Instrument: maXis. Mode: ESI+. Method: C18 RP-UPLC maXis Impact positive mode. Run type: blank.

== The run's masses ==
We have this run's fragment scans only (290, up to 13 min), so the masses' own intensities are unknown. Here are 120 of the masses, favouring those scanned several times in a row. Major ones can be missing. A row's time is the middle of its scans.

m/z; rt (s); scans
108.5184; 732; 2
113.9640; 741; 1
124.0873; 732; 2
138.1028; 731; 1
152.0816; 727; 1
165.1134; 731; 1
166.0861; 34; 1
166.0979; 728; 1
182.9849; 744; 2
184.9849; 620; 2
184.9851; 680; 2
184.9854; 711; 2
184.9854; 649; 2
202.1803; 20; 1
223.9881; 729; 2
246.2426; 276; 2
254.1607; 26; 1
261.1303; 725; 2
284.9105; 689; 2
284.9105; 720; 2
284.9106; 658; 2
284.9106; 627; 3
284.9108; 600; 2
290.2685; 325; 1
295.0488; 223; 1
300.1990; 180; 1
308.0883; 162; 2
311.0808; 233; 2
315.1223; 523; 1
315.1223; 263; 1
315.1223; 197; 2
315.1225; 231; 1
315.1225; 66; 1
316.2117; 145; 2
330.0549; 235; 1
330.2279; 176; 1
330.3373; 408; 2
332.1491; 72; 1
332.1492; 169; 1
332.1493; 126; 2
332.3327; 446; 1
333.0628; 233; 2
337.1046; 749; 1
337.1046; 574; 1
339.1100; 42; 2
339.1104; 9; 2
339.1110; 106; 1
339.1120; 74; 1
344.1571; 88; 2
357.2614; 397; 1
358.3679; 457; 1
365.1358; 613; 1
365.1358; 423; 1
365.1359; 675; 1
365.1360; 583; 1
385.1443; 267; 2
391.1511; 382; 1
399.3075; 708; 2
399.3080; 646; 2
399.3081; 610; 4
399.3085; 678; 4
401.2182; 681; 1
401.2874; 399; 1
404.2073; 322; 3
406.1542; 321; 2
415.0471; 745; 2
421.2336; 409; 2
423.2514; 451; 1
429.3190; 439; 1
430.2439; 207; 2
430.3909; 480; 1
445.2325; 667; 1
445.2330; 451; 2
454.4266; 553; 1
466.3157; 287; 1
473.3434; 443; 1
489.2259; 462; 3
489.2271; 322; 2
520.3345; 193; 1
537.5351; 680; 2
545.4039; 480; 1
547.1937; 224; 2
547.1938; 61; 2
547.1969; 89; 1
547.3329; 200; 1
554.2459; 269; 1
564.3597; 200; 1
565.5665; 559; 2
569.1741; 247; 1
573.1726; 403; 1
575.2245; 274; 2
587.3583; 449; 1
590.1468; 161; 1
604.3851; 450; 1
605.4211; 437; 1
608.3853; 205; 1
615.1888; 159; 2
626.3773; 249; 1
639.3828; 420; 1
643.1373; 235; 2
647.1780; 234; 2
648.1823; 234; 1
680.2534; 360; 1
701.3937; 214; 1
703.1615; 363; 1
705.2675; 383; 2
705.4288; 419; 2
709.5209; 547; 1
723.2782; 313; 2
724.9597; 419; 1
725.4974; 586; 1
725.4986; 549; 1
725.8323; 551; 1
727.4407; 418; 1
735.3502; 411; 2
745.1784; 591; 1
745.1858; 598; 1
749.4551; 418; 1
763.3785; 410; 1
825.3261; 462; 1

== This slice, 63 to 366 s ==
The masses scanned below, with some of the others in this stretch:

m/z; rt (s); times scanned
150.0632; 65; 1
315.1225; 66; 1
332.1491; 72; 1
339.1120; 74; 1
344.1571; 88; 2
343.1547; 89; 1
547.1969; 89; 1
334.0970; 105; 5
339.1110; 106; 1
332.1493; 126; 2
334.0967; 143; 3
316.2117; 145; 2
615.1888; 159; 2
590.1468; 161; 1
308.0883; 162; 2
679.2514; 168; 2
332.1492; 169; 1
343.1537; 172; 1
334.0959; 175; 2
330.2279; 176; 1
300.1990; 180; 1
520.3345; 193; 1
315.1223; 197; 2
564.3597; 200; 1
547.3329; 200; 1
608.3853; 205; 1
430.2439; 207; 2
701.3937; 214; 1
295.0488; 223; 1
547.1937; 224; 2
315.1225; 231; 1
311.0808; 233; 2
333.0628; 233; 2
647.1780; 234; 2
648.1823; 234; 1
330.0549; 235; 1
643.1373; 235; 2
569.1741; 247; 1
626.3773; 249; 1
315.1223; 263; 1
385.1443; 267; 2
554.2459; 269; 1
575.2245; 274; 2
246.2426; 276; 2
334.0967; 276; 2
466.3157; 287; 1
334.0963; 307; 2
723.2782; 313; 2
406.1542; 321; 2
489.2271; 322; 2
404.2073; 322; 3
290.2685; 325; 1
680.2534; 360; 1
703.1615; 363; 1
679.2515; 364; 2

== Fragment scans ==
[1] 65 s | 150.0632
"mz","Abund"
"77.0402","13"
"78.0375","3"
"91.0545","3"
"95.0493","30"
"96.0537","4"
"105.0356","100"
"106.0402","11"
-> The ion is C9H9O2+. The selected precursor is its M+1 isotope peak.

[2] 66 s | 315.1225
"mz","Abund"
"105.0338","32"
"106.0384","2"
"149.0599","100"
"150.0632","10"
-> Tentatively Diethylene glycol dibenzoate, O=C(OCCOCCOC(=O)c1ccccc1)c1ccccc1 (C18H18O5, [M+H]+).
Chance of each structure for C18H18O5 [M+H]+:
Diethylene glycol dibenzoate, O=C(OCCOCCOC(=O)c1ccccc1)c1ccccc1 (0.56)
other (0.44)
Annotated peaks:
149.0599 C9H9O2+
105.0338 C7H5O+

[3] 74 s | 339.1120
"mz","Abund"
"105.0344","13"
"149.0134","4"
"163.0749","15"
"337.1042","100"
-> [M+Na]+ of C18H18O5, probably Diethylene glycol dibenzoate, O=C(OCCOCCOC(=O)c1ccccc1)c1ccccc1. The selected precursor is its M+2 isotope peak.

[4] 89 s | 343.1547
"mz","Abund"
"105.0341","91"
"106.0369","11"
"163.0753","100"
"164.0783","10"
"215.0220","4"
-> Tentatively Di(propylene glycol) dibenzoate, CC(COCC(C)OC(=O)c1ccccc1)OC(=O)c1ccccc1 (C20H22O5, [M+H]+). Class: Benzene and substituted derivatives.
Chance of each structure for C20H22O5 [M+H]+:
Di(propylene glycol) dibenzoate, CC(COCC(C)OC(=O)c1ccccc1)OC(=O)c1ccccc1 (0.61)
2-(2-benzoyloxypropoxy)propyl benzoate, CC(COC(=O)c1ccccc1)OCC(C)OC(=O)c1ccccc1 (0.11)
3-(3-benzoyloxypropoxy)propyl benzoate, O=C(OCCCOCCCOC(=O)c1ccccc1)c1ccccc1 (0.10)
2-(1-benzoyloxypropan-2-yloxy)propyl benzoate, CC(COC(=O)c1ccccc1)OC(C)COC(=O)c1ccccc1 (0.09)
other (0.09)
Annotated peaks:
163.0753 C10H11O2+
105.0341 C7H5O+

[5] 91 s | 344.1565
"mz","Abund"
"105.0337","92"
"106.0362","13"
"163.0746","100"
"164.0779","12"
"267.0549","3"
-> Tentatively Di(propylene glycol) dibenzoate, CC(COCC(C)OC(=O)c1ccccc1)OC(=O)c1ccccc1 (C20H22O5, [M+H]+). Class: Benzene and substituted derivatives. The selected precursor is its M+1 isotope peak.

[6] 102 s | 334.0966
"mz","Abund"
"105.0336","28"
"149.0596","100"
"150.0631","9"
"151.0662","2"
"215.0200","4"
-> No confident match or formula.

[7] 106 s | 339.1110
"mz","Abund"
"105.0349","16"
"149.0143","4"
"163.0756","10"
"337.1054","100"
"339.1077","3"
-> [M+Na]+ of C18H18O5, probably Diethylene glycol dibenzoate, O=C(OCCOCCOC(=O)c1ccccc1)c1ccccc1. The selected precursor is its M+2 isotope peak.

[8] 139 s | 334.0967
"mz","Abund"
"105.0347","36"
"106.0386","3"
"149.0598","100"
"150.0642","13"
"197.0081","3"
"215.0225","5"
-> No annotation.

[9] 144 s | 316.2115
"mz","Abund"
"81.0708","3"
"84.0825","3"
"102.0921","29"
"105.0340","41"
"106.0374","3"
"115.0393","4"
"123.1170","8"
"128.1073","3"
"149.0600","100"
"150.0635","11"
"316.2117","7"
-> Ion C16H30NO5+, likely [M+H]+ of C16H29NO5; structure open. A better scan would help confirm this.
Chance of each structure for C16H29NO5 [M+H]+:
COC(=O)CCC(=O)OCCN1C(C)(C)CC(O)CC1(C)C (0.09)
CC1(C)CC(OC(=O)CCCC(=O)O)CC(C)(C)N1CCO (in silico) (0.03)
other (0.88)
Annotated peaks:
316.2117 precursor
149.0600 C9H9O2+
123.1170 C9H15+
105.0340 C7H5O+
102.0921 C5H12NO+

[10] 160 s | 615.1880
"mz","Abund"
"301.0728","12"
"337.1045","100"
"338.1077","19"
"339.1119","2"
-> Formula candidates: C34H31O11+, score 0.14; C27H35O16+, score 0.09.

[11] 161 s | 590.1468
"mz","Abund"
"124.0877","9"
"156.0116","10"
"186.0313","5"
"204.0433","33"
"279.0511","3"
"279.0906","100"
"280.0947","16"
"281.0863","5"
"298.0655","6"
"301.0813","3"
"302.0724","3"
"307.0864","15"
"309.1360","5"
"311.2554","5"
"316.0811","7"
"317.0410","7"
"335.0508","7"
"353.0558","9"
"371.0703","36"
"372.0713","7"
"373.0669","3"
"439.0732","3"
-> Formula candidates: C34H24NO9+, score 0.23; C22H28N3O16+, score 0.22.

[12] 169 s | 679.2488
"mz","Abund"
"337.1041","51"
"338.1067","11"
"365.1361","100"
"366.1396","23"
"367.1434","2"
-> Formula candidates: C29H43O18+, score 0.17.

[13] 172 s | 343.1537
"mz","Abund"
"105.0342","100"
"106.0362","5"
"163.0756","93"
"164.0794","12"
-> Tentatively Di(propylene glycol) dibenzoate, CC(COCC(C)OC(=O)c1ccccc1)OC(=O)c1ccccc1 (C20H22O5, [M+H]+). Class: Benzene and substituted derivatives.
Chance of each structure for C20H22O5 [M+H]+:
Di(propylene glycol) dibenzoate, CC(COCC(C)OC(=O)c1ccccc1)OC(=O)c1ccccc1 (0.61)
2-(2-benzoyloxypropoxy)propyl benzoate, CC(COC(=O)c1ccccc1)OCC(C)OC(=O)c1ccccc1 (0.11)
3-(3-benzoyloxypropoxy)propyl benzoate, O=C(OCCCOCCCOC(=O)c1ccccc1)c1ccccc1 (0.10)
2-(1-benzoyloxypropan-2-yloxy)propyl benzoate, CC(COC(=O)c1ccccc1)OC(C)COC(=O)c1ccccc1 (0.09)
other (0.09)
Annotated peaks:
163.0756 C10H11O2+
105.0342 C7H5O+

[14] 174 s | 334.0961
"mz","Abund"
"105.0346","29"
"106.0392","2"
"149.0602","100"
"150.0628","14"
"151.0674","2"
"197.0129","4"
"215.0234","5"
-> Unassigned.

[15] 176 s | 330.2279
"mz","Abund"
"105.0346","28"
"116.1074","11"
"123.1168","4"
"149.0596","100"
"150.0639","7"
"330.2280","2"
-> Ion formula probably C17H32NO5+. The call may need more than this one scan.
Annotated peaks:
330.2280 precursor
149.0596 C9H9O2+
105.0346 C7H5O+

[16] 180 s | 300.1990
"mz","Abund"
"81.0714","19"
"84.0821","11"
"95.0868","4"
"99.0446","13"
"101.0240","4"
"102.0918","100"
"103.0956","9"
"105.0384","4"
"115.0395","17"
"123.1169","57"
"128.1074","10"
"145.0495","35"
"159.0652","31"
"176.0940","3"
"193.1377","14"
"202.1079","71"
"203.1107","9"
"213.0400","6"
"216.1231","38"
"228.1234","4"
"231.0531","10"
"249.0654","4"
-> Reads as magnesium adduct ion (MgC12H31NO4Na+).

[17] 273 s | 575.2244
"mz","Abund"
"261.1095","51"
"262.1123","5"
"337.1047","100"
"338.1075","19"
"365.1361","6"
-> Ion formula probably C31H36NaO9+.

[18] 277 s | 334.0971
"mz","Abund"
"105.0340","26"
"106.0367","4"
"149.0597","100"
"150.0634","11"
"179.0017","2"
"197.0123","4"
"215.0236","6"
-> No confident match or formula.

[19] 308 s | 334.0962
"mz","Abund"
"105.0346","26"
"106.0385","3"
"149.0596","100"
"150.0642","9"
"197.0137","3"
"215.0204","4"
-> Formula candidates: C15H17N3O4P+, score 0.10.

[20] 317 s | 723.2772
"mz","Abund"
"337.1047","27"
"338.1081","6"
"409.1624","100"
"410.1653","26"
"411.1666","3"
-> Formula candidates: C42H43O11+, score 0.12.

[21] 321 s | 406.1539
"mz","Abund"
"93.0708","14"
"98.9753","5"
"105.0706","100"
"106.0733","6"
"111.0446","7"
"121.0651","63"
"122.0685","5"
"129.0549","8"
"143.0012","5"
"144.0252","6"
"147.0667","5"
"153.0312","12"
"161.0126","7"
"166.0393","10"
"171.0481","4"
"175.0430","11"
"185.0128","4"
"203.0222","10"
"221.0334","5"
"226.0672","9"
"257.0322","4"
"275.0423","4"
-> Small ions: 93.0708 C7H9+.

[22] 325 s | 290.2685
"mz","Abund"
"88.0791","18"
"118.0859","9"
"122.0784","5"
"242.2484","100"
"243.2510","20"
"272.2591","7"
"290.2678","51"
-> Ion C16H36NO3+, likely [M+H]+ of C16H35NO3; structure open. Class: Organonitrogen compounds.
Chance of each structure for C16H35NO3 [M+H]+:
N,N-bis(2-hydroxyethyl)dodecan-1-amine oxide, CCCCCCCCCCCC[N+]([O-])(CCO)CCO (0.46)
other (0.54)
Annotated peaks:
290.2678 precursor
272.2591 C16H34NO2+ loss of H2O
242.2484 C15H32NO+ loss of CH4O2
118.0859 C5H12NO2+

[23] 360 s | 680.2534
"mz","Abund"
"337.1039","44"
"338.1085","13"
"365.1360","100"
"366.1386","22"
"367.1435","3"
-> Formula candidates: C32H42NO15+, score 0.14; C39H38NO10+, score 0.11.

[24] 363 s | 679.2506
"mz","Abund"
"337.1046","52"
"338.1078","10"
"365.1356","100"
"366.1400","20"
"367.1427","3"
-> Formula candidates: C38H40NaO10+, score 0.23.

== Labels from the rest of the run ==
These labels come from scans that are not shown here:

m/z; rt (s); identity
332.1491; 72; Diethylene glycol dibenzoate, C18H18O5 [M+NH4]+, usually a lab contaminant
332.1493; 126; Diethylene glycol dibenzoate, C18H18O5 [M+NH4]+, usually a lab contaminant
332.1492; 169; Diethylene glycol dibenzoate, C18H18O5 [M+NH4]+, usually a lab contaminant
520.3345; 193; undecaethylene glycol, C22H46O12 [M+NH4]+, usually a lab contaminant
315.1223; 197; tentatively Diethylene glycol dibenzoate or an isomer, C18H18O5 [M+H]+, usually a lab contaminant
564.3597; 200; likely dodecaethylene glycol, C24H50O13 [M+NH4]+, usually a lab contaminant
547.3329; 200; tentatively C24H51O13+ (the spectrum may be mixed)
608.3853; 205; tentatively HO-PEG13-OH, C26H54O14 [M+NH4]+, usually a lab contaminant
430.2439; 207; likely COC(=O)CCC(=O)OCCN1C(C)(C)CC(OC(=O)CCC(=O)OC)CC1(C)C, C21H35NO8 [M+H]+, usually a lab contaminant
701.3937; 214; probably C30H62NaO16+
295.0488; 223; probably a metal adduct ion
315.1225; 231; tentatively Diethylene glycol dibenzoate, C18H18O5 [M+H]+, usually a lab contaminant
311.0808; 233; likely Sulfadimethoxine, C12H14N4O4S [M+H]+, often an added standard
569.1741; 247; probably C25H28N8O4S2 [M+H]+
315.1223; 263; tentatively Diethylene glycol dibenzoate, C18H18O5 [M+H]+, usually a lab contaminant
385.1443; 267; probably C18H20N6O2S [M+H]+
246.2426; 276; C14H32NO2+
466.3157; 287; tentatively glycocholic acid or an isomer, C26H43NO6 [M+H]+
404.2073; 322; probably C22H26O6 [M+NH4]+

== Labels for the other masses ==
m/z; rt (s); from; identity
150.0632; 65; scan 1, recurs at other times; perhaps an isotope peak of C9H9O2+ (perhaps background, or a peak's tail)
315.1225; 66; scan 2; tentatively Diethylene glycol dibenzoate, C18H18O5 [M+H]+, usually a lab contaminant
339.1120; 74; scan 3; perhaps an isotope peak of C18H18NaO5+
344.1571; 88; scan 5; perhaps an isotope peak of C20H23O5+
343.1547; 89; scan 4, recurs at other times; tentatively Di(propylene glycol) dibenzoate, C20H22O5 [M+H]+, usually a lab contaminant (perhaps background, or a peak's tail)
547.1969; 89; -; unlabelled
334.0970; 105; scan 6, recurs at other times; unlabelled (perhaps background, or a peak's tail)
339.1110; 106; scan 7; perhaps an isotope peak of C18H18NaO5+
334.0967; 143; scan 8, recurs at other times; unlabelled (perhaps background, or a peak's tail)
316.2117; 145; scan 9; probably C16H29NO5 [M+H]+
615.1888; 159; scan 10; unlabelled
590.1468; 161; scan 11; unlabelled
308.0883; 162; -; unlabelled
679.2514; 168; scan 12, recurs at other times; unlabelled (perhaps background, or a peak's tail)
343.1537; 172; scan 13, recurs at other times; tentatively Di(propylene glycol) dibenzoate, C20H22O5 [M+H]+, usually a lab contaminant (perhaps background, or a peak's tail)
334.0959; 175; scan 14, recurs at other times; unlabelled (perhaps background, or a peak's tail)
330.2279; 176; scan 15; tentatively C17H32NO5+
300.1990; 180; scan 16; probably a magnesium adduct ion
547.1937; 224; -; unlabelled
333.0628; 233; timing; probably [M+Na]+ of the molecule that gives 311.0808 (likely Sulfadimethoxine), often an added standard
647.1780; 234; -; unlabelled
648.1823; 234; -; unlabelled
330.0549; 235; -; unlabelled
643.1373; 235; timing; probably [2M+Na]+ of the molecule that gives 311.0808 (likely Sulfadimethoxine), often an added standard
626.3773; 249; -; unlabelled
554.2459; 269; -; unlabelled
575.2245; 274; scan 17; tentatively C31H36NaO9+
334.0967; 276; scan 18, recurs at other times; unlabelled (perhaps background, or a peak's tail)
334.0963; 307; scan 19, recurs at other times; unlabelled (perhaps background, or a peak's tail)
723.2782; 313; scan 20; unlabelled
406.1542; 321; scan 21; unlabelled
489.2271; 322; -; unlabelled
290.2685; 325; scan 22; probably C16H35NO3 [M+H]+
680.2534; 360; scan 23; unlabelled
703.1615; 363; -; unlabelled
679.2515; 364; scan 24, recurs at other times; unlabelled (perhaps background, or a peak's tail)

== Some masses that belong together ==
- At 233 s, 3 masses probably come from one molecule, likely Sulfadimethoxine (C12H14N4O4S), often an added standard: 311.0808 [M+H]+, 333.0628 [M+Na]+ and 643.1373 [2M+Na]+.